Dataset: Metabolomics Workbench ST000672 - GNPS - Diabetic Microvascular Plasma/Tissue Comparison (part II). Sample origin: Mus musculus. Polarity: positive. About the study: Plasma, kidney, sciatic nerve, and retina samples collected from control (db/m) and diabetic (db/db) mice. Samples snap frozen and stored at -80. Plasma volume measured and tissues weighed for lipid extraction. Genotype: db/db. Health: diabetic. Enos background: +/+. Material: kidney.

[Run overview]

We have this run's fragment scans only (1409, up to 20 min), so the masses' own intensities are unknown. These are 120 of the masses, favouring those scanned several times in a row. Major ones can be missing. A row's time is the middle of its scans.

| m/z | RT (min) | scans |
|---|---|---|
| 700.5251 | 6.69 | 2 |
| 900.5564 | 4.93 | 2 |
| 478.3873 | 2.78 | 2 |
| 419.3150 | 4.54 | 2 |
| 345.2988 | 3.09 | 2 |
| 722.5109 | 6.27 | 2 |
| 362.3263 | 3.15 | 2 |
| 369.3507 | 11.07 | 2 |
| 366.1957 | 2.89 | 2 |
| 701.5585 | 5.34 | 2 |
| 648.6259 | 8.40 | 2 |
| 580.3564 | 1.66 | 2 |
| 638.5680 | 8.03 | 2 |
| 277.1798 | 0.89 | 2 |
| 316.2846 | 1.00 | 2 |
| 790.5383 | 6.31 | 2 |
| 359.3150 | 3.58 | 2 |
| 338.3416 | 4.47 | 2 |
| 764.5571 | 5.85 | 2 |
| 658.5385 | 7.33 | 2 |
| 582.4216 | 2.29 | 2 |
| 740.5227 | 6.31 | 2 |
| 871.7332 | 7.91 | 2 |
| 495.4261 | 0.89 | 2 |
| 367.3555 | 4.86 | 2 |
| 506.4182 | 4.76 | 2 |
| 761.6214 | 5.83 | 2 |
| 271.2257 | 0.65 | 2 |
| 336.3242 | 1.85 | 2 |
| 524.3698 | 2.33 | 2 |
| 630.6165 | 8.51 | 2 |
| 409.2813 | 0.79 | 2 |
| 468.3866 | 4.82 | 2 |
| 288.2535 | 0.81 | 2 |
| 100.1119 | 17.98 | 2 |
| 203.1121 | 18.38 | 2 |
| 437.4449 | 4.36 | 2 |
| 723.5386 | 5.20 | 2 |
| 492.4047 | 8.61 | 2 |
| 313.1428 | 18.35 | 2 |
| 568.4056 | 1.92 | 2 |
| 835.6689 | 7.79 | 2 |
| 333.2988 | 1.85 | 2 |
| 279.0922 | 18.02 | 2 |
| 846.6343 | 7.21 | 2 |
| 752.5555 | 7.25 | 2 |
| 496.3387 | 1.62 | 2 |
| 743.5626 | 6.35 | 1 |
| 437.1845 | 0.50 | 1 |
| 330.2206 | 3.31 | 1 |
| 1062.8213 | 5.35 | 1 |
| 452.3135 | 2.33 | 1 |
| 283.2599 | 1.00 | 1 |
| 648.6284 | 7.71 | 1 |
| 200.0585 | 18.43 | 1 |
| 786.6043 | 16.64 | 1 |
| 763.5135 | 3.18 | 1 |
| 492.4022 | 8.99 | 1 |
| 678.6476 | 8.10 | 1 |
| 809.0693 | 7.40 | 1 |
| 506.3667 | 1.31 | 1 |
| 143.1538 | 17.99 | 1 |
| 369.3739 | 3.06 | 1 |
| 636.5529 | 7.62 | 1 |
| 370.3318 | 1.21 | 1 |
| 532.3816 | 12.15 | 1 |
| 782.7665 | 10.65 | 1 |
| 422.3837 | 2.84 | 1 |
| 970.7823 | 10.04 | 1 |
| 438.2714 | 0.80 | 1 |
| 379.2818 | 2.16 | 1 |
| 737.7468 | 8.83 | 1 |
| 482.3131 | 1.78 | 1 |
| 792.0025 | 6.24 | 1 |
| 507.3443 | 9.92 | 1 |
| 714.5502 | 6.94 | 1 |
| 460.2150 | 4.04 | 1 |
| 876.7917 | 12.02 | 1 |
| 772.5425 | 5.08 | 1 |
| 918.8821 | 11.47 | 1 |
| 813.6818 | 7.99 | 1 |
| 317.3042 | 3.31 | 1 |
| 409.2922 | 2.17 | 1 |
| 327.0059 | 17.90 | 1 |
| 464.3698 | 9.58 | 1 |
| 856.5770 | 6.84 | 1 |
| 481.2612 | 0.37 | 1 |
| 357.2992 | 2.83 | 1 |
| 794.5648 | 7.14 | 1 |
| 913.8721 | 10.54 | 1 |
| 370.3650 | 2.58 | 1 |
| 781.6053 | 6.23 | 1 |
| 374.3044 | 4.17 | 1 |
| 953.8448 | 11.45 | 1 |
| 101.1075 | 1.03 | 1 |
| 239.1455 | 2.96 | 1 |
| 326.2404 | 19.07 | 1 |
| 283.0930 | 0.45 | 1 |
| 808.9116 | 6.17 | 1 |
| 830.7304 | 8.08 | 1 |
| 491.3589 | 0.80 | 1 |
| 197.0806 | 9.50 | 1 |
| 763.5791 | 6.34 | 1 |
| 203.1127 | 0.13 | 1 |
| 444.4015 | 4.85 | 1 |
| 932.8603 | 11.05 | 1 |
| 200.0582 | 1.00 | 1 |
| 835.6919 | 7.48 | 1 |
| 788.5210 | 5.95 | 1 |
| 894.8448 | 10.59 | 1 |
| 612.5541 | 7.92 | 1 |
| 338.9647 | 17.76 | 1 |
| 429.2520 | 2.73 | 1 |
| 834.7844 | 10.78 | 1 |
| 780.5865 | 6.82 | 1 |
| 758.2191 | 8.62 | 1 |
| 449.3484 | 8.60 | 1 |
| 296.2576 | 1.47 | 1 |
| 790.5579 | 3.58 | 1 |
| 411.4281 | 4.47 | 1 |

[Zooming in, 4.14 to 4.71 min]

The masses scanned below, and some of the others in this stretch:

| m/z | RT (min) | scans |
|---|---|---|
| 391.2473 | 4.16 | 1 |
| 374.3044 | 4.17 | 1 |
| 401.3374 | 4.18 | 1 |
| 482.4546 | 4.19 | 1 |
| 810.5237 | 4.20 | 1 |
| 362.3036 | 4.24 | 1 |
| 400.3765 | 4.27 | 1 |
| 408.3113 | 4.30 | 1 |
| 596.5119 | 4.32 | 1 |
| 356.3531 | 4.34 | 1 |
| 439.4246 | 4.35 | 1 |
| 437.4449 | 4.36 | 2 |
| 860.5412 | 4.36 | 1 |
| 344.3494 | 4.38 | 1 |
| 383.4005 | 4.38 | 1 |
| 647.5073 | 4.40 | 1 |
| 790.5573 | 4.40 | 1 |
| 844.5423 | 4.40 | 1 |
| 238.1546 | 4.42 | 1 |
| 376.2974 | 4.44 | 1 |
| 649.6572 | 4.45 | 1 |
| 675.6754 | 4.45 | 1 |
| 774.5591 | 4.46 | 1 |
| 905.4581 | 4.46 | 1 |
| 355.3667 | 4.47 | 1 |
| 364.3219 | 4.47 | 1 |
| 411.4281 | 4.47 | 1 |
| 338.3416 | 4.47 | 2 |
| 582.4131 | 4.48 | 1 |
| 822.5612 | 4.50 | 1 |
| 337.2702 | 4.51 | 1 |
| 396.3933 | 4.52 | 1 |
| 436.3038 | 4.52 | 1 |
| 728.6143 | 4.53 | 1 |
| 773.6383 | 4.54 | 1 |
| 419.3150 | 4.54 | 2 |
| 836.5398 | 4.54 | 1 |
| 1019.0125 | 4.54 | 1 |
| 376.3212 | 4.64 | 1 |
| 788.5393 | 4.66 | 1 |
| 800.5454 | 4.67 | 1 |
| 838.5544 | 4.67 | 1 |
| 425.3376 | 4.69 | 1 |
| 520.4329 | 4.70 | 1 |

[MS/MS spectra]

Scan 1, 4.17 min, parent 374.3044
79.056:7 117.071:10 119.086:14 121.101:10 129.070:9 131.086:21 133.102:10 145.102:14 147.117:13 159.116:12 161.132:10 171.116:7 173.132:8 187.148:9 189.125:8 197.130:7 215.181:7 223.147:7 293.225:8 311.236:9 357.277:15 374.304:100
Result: Best ion formula, uncertain: C24H40NO2+. Estimated probability 0.69.
Assigned peaks: m/z 374.304 precursor | m/z 357.277 C24H37O2+ loss of NH3 | m/z 311.236 C22H31O+ | m/z 293.225 C22H29+ | m/z 215.181 C16H23+ | m/z 187.148 C14H19+ | m/z 173.132 C13H17+ | m/z 171.116 C13H15+ | m/z 161.132 C12H17+ | m/z 159.116 C12H15+ | m/z 147.117 C11H15+ | m/z 145.102 C11H13+ | m/z 133.102 C10H13+ | m/z 131.086 C10H11+ | m/z 129.070 C10H9+ | m/z 121.101 C9H13+ | m/z 119.086 C9H11+ | m/z 117.071 C9H9+

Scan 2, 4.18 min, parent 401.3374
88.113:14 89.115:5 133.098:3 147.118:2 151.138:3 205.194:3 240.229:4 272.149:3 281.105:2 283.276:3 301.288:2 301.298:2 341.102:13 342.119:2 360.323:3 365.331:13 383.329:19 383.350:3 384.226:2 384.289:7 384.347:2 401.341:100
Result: Best ion formula, uncertain: C27H45O2+. The call may need more than this one scan.

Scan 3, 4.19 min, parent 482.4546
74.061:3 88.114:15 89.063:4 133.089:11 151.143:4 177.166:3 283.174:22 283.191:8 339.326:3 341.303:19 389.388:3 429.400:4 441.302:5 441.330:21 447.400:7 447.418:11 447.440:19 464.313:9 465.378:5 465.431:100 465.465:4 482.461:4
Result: Losses from the precursor: NH3 to 465.431, H2O + NH3 to 447.418. Tentative formulas, best first: C30H60NO3+, score 0.76. Under C30H60NO3+: assigned ions: 465.431 C30H57O3+, 447.418 C30H55O2+, 341.303 C21H41O3+. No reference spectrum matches.

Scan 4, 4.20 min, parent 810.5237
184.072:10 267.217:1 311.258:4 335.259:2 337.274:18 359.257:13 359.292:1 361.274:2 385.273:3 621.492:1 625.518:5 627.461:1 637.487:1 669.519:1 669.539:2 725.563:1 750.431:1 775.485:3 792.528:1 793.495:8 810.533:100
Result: Best ion formula, uncertain: C44H77NO10P+. Estimated probability 0.81.
Assigned peaks: m/z 810.533 precursor | m/z 669.539 C43H74O3P+ | m/z 669.519 C39H74O6P+ | m/z 361.274 C23H37O3+ | m/z 359.257 C23H35O3+ | m/z 337.274 C21H37O3+ | m/z 335.259 C21H35O3+ | m/z 311.258 C19H35O3+ | m/z 184.072 C5H15NO4P+

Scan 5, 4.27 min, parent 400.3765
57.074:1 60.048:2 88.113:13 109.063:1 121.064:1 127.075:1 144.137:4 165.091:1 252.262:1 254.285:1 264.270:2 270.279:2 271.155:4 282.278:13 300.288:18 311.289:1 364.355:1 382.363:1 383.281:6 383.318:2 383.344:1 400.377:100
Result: Lipid Cer 24:0;O2 (C24H49NO3, [M+H]+); chains and positions are not fixed. Estimated probability 0.91.
Assigned peaks: m/z 400.377 precursor | m/z 364.355 C24H46NO+ loss of 2 H2O | m/z 300.288 C18H38NO2+ | m/z 282.278 C18H36NO+ | m/z 270.279 C17H36NO+ | m/z 254.285 C17H36N+ | m/z 144.137 C8H18NO+ | m/z 127.075 C7H11O2+

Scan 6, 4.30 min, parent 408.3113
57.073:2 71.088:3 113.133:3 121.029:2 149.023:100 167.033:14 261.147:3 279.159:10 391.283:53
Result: C24H42NO4+; most likely C24H38O4 as [M+NH4]+. No structure assigned. Estimated probability 0.87. Likely class: Benzene and substituted derivatives.
Assigned peaks: m/z 391.283 C24H39O4+ loss of NH3 | m/z 279.159 C16H23O4+ | m/z 167.033 C8H7O4+ | m/z 149.023 C8H5O3+

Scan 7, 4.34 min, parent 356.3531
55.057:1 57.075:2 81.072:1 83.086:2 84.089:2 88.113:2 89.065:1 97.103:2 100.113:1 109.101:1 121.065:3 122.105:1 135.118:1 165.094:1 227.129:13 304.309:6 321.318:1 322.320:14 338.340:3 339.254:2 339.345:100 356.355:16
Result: Best ion formula, uncertain: C22H46NO2+. Much of the strong signal is not assigned to this ion.

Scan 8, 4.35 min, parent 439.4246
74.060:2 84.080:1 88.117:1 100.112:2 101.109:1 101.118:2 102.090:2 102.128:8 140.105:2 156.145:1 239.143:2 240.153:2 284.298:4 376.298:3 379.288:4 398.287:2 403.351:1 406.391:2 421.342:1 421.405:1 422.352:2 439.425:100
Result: Fragments with one fitting formula: 102.128 C6H16N+, 100.112 C6H14N+, 74.060 C3H8NO+. No formula scored well. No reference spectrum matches.

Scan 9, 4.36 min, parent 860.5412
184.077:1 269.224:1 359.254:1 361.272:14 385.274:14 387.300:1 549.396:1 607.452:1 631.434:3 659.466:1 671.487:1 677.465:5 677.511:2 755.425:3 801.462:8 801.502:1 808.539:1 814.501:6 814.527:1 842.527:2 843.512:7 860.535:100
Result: Best ion formula, uncertain: C46H80NNaO10P+. This ion alone may not settle the call. Estimated probability 0.69.
Assigned peaks: m/z 860.535 precursor | m/z 843.512 C46H77NaO10P+ loss of NH3 | m/z 842.527 C46H78NNaO9P+ loss of H2O | m/z 814.501 C44H74NNaO9P+ loss of C2H6O | m/z 385.274 C25H37O3+ | m/z 359.254 C21H36NaO3+

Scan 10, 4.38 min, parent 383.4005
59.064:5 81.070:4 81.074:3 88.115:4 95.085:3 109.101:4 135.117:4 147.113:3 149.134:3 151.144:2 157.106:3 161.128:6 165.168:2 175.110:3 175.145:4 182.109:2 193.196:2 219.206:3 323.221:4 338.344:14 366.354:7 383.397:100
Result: Best ion formula, uncertain: C24H51N2O+. This scan alone may not settle the call.

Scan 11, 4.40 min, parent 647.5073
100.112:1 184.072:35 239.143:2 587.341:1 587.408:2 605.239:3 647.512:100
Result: SM 30:1;O2, C35H71N2O6P, [M+H]+; sphingomyelin by its class-specific fragments. Only the total of carbons and double bonds is known.
Assigned peaks: m/z 647.512 precursor | m/z 239.143 C17H19O+

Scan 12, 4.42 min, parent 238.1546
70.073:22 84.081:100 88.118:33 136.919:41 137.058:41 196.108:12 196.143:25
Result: Losses from the precursor: C3H6 to 196.108. Fragments with one fitting formula: 84.081 C5H10N+. No formula scored well. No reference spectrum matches.

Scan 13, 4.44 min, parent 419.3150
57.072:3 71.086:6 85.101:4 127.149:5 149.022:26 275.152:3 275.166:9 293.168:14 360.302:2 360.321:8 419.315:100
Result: The ion is C26H43O4+. This scan alone may not settle the call.

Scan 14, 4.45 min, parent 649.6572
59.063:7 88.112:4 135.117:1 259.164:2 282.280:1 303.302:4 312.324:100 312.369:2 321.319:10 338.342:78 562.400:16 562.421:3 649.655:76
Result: Tentative formulas, best first: C42H85N2O2+, score 0.42. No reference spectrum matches.

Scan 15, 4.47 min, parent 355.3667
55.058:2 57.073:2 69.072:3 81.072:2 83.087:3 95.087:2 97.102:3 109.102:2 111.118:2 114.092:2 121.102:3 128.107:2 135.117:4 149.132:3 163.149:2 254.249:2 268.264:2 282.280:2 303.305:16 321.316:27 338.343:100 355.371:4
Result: Best ion formula, uncertain: C22H47N2O+. Estimated probability 0.81.
Assigned peaks: m/z 355.371 precursor | m/z 338.343 C22H44NO+ loss of NH3 | m/z 135.117 C10H15+

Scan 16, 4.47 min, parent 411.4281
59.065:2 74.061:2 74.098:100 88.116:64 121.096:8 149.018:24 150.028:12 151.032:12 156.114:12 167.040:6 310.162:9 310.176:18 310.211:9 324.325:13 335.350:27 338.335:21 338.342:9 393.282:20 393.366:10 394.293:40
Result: Best ion formula, uncertain: C26H55N2O+. This scan alone may not settle the call.

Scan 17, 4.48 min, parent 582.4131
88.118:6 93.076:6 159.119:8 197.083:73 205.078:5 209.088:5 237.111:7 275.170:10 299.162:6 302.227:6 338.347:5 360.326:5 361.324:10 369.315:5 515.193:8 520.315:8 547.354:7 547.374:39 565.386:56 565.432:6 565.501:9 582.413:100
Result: Best ion formula, uncertain: C36H56NO5+. Estimated probability 0.77.
Assigned peaks: m/z 582.413 precursor | m/z 565.386 C36H53O5+ loss of NH3 | m/z 547.374 C36H51O4+ loss of H2O + NH3 | m/z 369.315 C26H41O+ | m/z 360.326 C24H42NO+ | m/z 299.162 C19H23O3+ | m/z 237.111 C13H17O4+ | m/z 197.083 C13H11NO+•

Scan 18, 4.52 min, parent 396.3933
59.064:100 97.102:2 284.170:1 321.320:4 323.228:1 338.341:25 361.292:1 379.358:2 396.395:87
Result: Best ion formula, uncertain: C24H50N3O+. This ion alone may not settle the call.

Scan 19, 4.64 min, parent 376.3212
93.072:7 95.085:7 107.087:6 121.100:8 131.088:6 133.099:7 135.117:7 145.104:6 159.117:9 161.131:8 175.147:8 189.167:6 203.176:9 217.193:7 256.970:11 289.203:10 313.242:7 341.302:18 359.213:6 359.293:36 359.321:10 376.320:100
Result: The ion is C24H42NO2+.

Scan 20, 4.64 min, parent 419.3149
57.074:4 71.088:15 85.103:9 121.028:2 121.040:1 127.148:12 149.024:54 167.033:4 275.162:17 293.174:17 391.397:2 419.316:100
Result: Likely Diisononyl phthalate, CC(C)CCCCCCOC(=O)c1ccccc1C(=O)OCCCCCCC(C)C or a close isomer (C26H42O4, [M+H]+). Estimated probability 0.76. Likely class: Benzene and substituted derivatives.
Assigned peaks: m/z 419.316 precursor | m/z 293.174 C17H25O4+ | m/z 167.033 C8H7O4+ | m/z 149.024 C8H5O3+ | m/z 127.148 C9H19+ | m/z 121.028 C7H5O2+

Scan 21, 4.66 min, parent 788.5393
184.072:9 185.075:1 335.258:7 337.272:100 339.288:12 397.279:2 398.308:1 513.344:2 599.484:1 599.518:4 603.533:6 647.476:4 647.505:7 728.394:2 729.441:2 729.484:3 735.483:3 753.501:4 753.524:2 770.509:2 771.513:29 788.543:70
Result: C42H79NO10P+; most likely C42H75O10P as [M+NH4]+. No structure assigned. Estimated probability 0.96.
Assigned peaks: m/z 788.543 precursor | m/z 771.513 C42H76O10P+ loss of NH3 | m/z 603.533 C39H71O4+ | m/z 339.288 C21H39O3+ | m/z 337.272 C21H37O3+ | m/z 335.258 C21H35O3+ | m/z 184.072 C5H15NO4P+

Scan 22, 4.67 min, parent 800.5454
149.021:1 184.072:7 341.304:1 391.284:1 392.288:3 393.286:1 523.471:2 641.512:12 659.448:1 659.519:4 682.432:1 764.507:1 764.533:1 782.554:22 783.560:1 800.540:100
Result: Best ion formula, uncertain: C43H79NO10P+. This scan alone may not settle the call. Estimated probability 0.73.
Assigned peaks: m/z 800.540 precursor | m/z 659.519 C41H72O4P+ | m/z 523.471 C33H63O4+ | m/z 393.286 C20H41O7+ | m/z 391.284 C24H39O4+ | m/z 341.304 C21H41O3+ | m/z 184.072 C5H15NO4P+

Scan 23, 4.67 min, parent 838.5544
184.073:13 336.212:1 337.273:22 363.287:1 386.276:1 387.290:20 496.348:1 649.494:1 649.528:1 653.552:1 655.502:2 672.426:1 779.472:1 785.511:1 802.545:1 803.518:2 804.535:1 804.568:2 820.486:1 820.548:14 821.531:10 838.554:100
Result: The ion is C46H81NO10P+. Estimated probability 0.98.
Assigned peaks: m/z 838.554 precursor | m/z 821.531 C46H78O10P+ loss of NH3 | m/z 820.548 C46H79NO9P+ loss of H2O | m/z 803.518 C46H76O9P+ loss of H2O + NH3 | m/z 785.511 C46H74O8P+ loss of 2 H2O + NH3 | m/z 672.426 C35H63NO9P+ | m/z 387.290 C25H39O3+ | m/z 363.287 C23H39O3+ | m/z 337.273 C21H37O3+ | m/z 184.073 C5H15NO4P+

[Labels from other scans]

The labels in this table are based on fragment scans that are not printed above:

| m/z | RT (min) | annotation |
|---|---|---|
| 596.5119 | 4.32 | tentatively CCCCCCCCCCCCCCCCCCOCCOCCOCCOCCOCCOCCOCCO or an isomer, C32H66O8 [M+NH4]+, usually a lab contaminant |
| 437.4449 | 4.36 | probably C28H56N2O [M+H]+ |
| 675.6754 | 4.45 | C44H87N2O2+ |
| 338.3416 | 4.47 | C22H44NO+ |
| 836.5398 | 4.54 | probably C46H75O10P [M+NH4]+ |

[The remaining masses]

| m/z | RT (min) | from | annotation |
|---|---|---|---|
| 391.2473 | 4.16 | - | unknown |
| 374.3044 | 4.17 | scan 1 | tentatively C24H40NO2+ |
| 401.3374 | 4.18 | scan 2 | tentatively C27H45O2+ |
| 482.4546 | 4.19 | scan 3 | unknown |
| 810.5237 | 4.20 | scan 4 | tentatively C44H77NO10P+ |
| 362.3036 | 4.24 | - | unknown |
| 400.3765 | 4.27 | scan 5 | Cer 24:0;O2, C24H49NO3 [M+H]+ |
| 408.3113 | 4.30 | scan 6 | probably C24H38O4 [M+NH4]+ |
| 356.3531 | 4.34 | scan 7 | tentatively C22H46NO2+ (the spectrum may be mixed) |
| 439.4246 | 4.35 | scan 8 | unknown |
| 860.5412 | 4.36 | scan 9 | tentatively C46H80NNaO10P+ |
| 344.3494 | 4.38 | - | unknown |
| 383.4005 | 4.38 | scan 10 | tentatively C24H51N2O+ |
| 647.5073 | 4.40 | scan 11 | SM 30:1;O2, C35H71N2O6P [M+H]+ |
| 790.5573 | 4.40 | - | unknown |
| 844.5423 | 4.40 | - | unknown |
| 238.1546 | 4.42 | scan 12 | unknown |
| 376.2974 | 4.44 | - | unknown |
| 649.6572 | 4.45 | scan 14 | unknown |
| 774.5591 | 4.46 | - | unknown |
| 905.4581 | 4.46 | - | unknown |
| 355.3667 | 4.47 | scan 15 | tentatively C22H47N2O+ |
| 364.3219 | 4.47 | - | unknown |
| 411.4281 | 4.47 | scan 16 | tentatively C26H55N2O+ |
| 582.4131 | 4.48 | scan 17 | tentatively C36H56NO5+ |
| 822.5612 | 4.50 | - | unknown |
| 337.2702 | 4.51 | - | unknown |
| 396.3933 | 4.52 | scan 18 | tentatively C24H50N3O+ |
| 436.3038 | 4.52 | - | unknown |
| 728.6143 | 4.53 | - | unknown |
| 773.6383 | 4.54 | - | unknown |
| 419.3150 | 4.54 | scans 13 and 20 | likely Diisononyl phthalate or an isomer, C26H42O4 [M+H]+, usually a lab contaminant |
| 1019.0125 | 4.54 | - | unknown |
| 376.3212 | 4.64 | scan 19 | probably C24H42NO2+ |
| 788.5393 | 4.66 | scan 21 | probably C42H75O10P [M+NH4]+ |
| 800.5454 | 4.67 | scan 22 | tentatively C43H79NO10P+ |
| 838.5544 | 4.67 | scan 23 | C46H81NO10P+ |
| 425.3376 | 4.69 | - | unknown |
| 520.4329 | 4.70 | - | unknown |